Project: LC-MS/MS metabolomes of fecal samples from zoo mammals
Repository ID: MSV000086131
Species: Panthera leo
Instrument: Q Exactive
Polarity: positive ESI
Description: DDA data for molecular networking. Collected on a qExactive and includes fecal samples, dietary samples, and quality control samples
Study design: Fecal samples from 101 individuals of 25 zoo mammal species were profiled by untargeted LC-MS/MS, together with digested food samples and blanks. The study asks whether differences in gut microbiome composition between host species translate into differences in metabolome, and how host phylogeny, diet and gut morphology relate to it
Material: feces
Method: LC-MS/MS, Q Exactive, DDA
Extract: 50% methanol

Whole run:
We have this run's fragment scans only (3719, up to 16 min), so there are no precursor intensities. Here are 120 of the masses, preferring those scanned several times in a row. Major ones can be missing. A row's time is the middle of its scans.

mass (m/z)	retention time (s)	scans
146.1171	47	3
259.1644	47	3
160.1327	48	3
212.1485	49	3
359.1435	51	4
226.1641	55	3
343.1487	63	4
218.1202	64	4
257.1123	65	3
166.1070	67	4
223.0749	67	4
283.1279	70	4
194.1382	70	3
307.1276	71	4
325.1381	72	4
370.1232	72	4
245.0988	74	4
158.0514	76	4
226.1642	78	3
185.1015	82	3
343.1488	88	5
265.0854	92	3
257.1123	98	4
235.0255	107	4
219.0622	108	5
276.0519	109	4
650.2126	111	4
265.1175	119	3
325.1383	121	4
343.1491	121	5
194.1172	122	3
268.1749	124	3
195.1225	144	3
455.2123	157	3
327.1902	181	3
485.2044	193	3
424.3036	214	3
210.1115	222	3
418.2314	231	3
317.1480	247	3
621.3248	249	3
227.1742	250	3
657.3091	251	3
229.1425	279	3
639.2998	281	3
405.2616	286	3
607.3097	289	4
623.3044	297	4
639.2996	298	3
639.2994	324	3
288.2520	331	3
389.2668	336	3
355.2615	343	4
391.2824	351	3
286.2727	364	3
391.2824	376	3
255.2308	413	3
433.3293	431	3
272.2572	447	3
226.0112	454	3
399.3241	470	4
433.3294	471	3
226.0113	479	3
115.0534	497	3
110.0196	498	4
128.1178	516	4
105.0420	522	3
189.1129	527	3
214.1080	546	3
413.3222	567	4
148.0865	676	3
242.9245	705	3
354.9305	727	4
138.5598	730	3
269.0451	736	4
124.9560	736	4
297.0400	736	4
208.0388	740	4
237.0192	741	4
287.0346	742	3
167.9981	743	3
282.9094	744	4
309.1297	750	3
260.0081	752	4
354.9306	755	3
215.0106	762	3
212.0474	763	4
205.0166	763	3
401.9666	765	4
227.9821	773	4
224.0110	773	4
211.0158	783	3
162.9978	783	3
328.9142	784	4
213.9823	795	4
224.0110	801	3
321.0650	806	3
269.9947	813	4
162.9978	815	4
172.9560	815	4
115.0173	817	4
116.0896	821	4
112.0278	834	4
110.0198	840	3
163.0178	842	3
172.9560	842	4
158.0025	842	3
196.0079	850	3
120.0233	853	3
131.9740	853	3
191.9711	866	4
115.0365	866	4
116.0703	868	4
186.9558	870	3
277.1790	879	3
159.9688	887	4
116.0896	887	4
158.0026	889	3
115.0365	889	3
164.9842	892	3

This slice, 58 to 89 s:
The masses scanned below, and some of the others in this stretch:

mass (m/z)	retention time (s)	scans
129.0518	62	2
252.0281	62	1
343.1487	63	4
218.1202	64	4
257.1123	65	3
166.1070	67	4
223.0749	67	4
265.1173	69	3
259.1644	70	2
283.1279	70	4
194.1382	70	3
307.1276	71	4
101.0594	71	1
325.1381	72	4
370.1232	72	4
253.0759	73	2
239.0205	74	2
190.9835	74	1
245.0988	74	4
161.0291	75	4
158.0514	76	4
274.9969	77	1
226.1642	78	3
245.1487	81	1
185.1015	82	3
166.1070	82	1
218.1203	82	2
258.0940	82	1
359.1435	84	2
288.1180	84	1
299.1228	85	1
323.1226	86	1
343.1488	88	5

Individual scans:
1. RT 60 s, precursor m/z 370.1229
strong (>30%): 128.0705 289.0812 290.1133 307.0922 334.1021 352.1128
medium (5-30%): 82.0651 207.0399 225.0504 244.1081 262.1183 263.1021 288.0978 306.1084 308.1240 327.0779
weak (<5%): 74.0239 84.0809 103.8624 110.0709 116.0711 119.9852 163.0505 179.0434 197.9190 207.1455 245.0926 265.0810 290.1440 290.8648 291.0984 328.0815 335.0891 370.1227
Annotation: C15H20N3O8+; most likely C15H19N3O8 as [M+H]+. No structure assigned. Estimated probability 0.84. Likely class: Carboxylic acids and derivatives.
Peak assignments:
370.1227 = C15H20N3O8+ precursor
352.1128 = C15H18N3O7+ (H2O lost)
334.1021 = C15H16N3O6+ (2 H2O lost)
308.1240 = C14H18N3O5+ (CH2O3 lost)
307.0922 = C14H15N2O6+ (CH5NO2 lost)
306.1084 = C14H16N3O5+ (CH2O2 + H2O lost)
290.1133 = C14H16N3O4+ (CH4O4 lost)
289.0812 = C14H13N2O5+
288.0978 = C14H14N3O4+
265.0810 = C12H13N2O5+
263.1021 = C13H15N2O4+
262.1183 = C13H16N3O3+
245.0926 = C13H13N2O3+
244.1081 = C13H14N3O2+
225.0504 = C9H9N2O5+
207.0399 = C9H7N2O4+
163.0505 = C8H7N2O2+
128.0705 = C6H10NO2+
82.0651 = C5H8N+

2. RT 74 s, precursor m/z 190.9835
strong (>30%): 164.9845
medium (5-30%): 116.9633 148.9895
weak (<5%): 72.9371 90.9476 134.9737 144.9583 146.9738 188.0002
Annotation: Reads as inorganic or metal-containing ion. Estimated probability 0.80.

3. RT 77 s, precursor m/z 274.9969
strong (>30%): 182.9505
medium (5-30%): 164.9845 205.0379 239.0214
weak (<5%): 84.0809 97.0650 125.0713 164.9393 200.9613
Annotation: Reads as inorganic or metal-containing ion. Estimated probability 0.80.

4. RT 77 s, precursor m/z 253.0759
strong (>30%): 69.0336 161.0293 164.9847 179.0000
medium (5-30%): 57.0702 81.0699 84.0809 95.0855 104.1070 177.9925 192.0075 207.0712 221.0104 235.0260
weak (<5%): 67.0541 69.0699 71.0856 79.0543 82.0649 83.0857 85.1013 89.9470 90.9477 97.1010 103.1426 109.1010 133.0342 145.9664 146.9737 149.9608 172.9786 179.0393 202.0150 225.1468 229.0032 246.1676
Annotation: Losses from the precursor: CH2O2 to 207.0712. Fragments with one fitting formula: 95.0855 C7H11+, 84.0809 C5H10N+, 81.0699 C6H9+, 69.0336 C4H5O+, 57.0702 C4H9+. No formula scored well. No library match.

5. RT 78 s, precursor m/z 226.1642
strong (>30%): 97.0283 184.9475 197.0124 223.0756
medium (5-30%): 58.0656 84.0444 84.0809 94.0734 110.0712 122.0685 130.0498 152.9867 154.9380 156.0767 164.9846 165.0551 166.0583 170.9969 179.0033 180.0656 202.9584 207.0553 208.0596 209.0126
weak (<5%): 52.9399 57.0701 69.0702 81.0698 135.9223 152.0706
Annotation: Fragments with one fitting formula: 84.0809 C5H10N+, 58.0656 C3H8N+. No formula scored well. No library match.

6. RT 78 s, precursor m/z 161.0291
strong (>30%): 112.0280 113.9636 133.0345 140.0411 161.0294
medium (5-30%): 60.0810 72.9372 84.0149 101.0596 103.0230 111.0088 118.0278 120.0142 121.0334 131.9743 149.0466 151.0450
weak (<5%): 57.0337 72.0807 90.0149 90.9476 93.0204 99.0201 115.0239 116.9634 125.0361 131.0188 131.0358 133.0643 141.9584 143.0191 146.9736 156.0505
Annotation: Likely magnesium adduct ion: MgC5H8NO2Na+. Estimated probability 0.67.

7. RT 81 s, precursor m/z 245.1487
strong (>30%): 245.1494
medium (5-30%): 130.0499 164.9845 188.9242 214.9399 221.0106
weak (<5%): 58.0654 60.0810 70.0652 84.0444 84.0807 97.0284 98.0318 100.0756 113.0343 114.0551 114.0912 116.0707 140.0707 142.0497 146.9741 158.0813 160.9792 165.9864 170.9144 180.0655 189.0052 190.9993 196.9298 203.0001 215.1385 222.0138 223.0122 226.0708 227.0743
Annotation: Ion formula probably C11H21N2O4+. This scan alone may not settle the call.

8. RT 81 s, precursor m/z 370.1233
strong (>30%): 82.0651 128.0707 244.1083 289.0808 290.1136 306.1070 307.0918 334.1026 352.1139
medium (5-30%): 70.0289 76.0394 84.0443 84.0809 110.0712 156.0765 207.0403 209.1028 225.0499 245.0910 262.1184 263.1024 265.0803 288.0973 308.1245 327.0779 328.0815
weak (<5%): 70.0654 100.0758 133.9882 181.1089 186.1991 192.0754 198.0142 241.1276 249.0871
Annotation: C15H20N3O8+; most likely C15H19N3O8 as [M+H]+. No structure assigned. Estimated probability 0.84. Likely class: Carboxylic acids and derivatives.
Peak assignments:
352.1139 = C15H18N3O7+ (H2O lost)
334.1026 = C15H16N3O6+ (2 H2O lost)
308.1245 = C14H18N3O5+ (CH2O3 lost)
307.0918 = C14H15N2O6+ (CH5NO2 lost)
290.1136 = C14H16N3O4+ (CH4O4 lost)
289.0808 = C14H13N2O5+
288.0973 = C14H14N3O4+
263.1024 = C13H15N2O4+
262.1184 = C13H16N3O3+
245.0910 = C13H13N2O3+
244.1083 = C13H14N3O2+
225.0499 = C9H9N2O5+
207.0403 = C9H7N2O4+
156.0765 = C6H10N3O2+
128.0707 = C6H10NO2+
110.0712 = C5H8N3+
84.0809 = C5H10N+
84.0443 = C4H6NO+
82.0651 = C5H8N+
76.0394 = C2H6NO2+
70.0289 = C3H4NO+

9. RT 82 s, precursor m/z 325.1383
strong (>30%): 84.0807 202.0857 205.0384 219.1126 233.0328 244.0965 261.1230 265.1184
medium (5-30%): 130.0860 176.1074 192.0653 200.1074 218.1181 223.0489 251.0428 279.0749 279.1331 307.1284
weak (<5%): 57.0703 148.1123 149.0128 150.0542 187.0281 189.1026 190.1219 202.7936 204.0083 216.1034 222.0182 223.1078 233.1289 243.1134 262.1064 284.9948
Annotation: C15H21N2O6+; most likely C15H20N2O6 as [M+H]+. No structure assigned. Estimated probability 0.77. Likely class: Carboxylic acids and derivatives.
Peak assignments:
307.1284 = C15H19N2O5+ (H2O lost)
279.1331 = C14H19N2O4+ (CH2O2 lost)
265.1184 = C13H17N2O4+ (C2H4O2 lost)
261.1230 = C14H17N2O3+ (CH2O2 + H2O lost)
251.0428 = C11H9NO6+•
244.0965 = C14H14NO3+
219.1126 = C12H15N2O2+
218.1181 = C13H16NO2+
202.0857 = C12H12NO2+
200.1074 = C13H14NO+
192.0653 = C10H10NO3+
176.1074 = C11H14NO+
150.0542 = C8H8NO2+
130.0860 = C6H12NO2+
84.0807 = C5H10N+
Ranked candidates for C15H20N2O6 [M+H]+:
NC(CCCCNC1=CC(=O)C(=O)C=C1CCC(=O)O)C(=O)O 14%
none of these 86%

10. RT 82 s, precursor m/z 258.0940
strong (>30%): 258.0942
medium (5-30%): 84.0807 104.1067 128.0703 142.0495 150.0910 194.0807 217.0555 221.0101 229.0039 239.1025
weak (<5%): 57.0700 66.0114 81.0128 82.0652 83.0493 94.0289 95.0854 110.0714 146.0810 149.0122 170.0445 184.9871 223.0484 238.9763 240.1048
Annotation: Ion formula probably C9H17NNaO6+. This ion alone may not settle the call.

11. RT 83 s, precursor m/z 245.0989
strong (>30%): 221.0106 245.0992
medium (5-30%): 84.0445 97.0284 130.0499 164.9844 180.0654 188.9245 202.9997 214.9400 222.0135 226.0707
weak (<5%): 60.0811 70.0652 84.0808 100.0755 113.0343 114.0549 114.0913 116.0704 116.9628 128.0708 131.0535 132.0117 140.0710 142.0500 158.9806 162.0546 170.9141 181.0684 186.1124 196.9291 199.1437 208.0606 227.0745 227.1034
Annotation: Fragments with one fitting formula: 114.0913 C6H12NO+, 114.0549 C5H8NO2+, 113.0343 C4H5N2O2+, 100.0755 C5H10NO+. No formula scored well. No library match.

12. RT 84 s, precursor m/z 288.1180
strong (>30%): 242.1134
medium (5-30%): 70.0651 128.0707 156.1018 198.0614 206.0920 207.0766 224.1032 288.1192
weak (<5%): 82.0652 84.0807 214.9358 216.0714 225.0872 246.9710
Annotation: Ion formula probably C11H18N3O6+. Estimated probability 0.75.
Peak assignments:
288.1192 = C11H18N3O6+ precursor
242.1134 = C10H16N3O4+ (CH2O2 lost)
224.1032 = C10H14N3O3+ (CH2O2 + H2O lost)
207.0766 = C10H11N2O3+
206.0920 = C10H12N3O2+
156.1018 = C8H14NO2+
128.0707 = C6H10NO2+
70.0651 = C4H8N+

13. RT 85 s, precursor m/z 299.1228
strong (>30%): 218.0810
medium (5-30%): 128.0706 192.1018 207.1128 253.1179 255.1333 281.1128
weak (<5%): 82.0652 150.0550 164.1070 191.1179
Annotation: C13H19N2O6+; most likely C13H18N2O6 as [M+H]+. No structure assigned. Estimated probability 0.93. Likely class: Carboxylic acids and derivatives.
Peak assignments:
281.1128 = C13H17N2O5+ (H2O lost)
255.1333 = C12H19N2O4+ (CO2 lost)
253.1179 = C12H17N2O4+ (CH2O2 lost)
218.0810 = C12H12NO3+
207.1128 = C11H15N2O2+ (C2H4O4 lost)
192.1018 = C11H14NO2+
128.0706 = C6H10NO2+

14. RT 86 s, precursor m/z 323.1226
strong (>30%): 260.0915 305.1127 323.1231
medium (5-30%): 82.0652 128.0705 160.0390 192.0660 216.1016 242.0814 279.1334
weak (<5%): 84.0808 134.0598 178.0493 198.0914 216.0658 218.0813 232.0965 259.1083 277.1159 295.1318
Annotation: Composition C15H19N2O6+; not identified further. Estimated probability 0.99. Likely class: Carboxylic acids and derivatives.
Peak assignments:
323.1231 = C15H19N2O6+ precursor
305.1127 = C15H17N2O5+ (H2O lost)
279.1334 = C14H19N2O4+ (CO2 lost)
260.0915 = C14H14NO4+ (CH5NO2 lost)
242.0814 = C14H12NO3+
232.0965 = C13H14NO3+ (C2H5NO3 lost)
216.1016 = C13H14NO2+
192.0660 = C10H10NO3+
178.0493 = C9H8NO3+
160.0390 = C9H6NO2+
134.0598 = C8H8NO+
128.0705 = C6H10NO2+
82.0652 = C5H8N+

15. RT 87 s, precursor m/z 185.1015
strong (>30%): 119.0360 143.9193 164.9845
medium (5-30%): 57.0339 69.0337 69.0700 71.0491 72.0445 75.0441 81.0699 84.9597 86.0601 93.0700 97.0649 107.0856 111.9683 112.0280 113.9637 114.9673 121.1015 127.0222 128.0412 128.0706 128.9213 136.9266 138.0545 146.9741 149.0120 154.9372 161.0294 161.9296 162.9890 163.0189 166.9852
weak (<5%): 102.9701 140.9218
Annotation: Fragments with one fitting formula: 138.0545 C7H8NO2+, 128.0706 C6H10NO2+, 121.1015 C9H13+, 107.0856 C8H11+, 97.0649 C6H9O+, 93.0700 C7H9+, 86.0601 C4H8NO+, 72.0445 C3H6NO+, 69.0700 C5H9+, 69.0337 C4H5O+, 57.0339 C3H5O+. No formula scored well. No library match.

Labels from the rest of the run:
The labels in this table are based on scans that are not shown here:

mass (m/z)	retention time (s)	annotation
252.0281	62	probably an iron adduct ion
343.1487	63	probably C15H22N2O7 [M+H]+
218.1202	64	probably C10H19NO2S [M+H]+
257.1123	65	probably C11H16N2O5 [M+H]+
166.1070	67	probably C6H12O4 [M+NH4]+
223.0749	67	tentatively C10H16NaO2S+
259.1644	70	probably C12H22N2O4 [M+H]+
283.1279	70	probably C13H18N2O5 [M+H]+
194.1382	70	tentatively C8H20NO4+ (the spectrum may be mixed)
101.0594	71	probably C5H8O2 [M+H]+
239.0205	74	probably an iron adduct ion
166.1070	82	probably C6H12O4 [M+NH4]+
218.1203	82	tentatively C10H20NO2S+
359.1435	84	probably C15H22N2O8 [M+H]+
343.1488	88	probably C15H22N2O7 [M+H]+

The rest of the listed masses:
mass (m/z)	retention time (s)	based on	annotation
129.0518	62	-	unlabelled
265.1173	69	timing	probably [M+H-H2O]+ of the molecule that gives 283.1279 (C13H18N2O5)
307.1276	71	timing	probably [M+H-H2O]+ of the molecule that gives 325.1381 (C15H20N2O6)
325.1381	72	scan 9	probably C15H20N2O6 [M+H]+
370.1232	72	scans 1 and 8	probably C15H19N3O8 [M+H]+
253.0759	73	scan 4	unlabelled
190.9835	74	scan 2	probably an inorganic or metal-containing ion
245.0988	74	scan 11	unlabelled
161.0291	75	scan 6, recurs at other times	probably a magnesium adduct ion (perhaps background, or a peak's tail)
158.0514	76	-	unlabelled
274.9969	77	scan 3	probably an inorganic or metal-containing ion
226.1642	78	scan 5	unlabelled
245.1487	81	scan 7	tentatively C11H21N2O4+
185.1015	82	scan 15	unlabelled
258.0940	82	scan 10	tentatively C9H17NNaO6+
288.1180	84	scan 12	tentatively C11H18N3O6+
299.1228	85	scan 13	probably C13H18N2O6 [M+H]+
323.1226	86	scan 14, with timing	probably [M+H-2H2O]+ of the molecule that gives 359.1435 (C15H22N2O8)

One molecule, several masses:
- At 70 s, 2 masses probably come from one molecule, C13H18N2O5: 283.1279 [M+H]+ and 265.1173 [M+H-H2O]+.
- At 72 s, 2 masses probably come from one molecule, C15H20N2O6: 325.1381 [M+H]+ and 307.1276 [M+H-H2O]+.
- At 84 s, 2 masses probably come from one molecule, C15H22N2O8: 359.1435 [M+H]+ and 323.1226 [M+H-2H2O]+.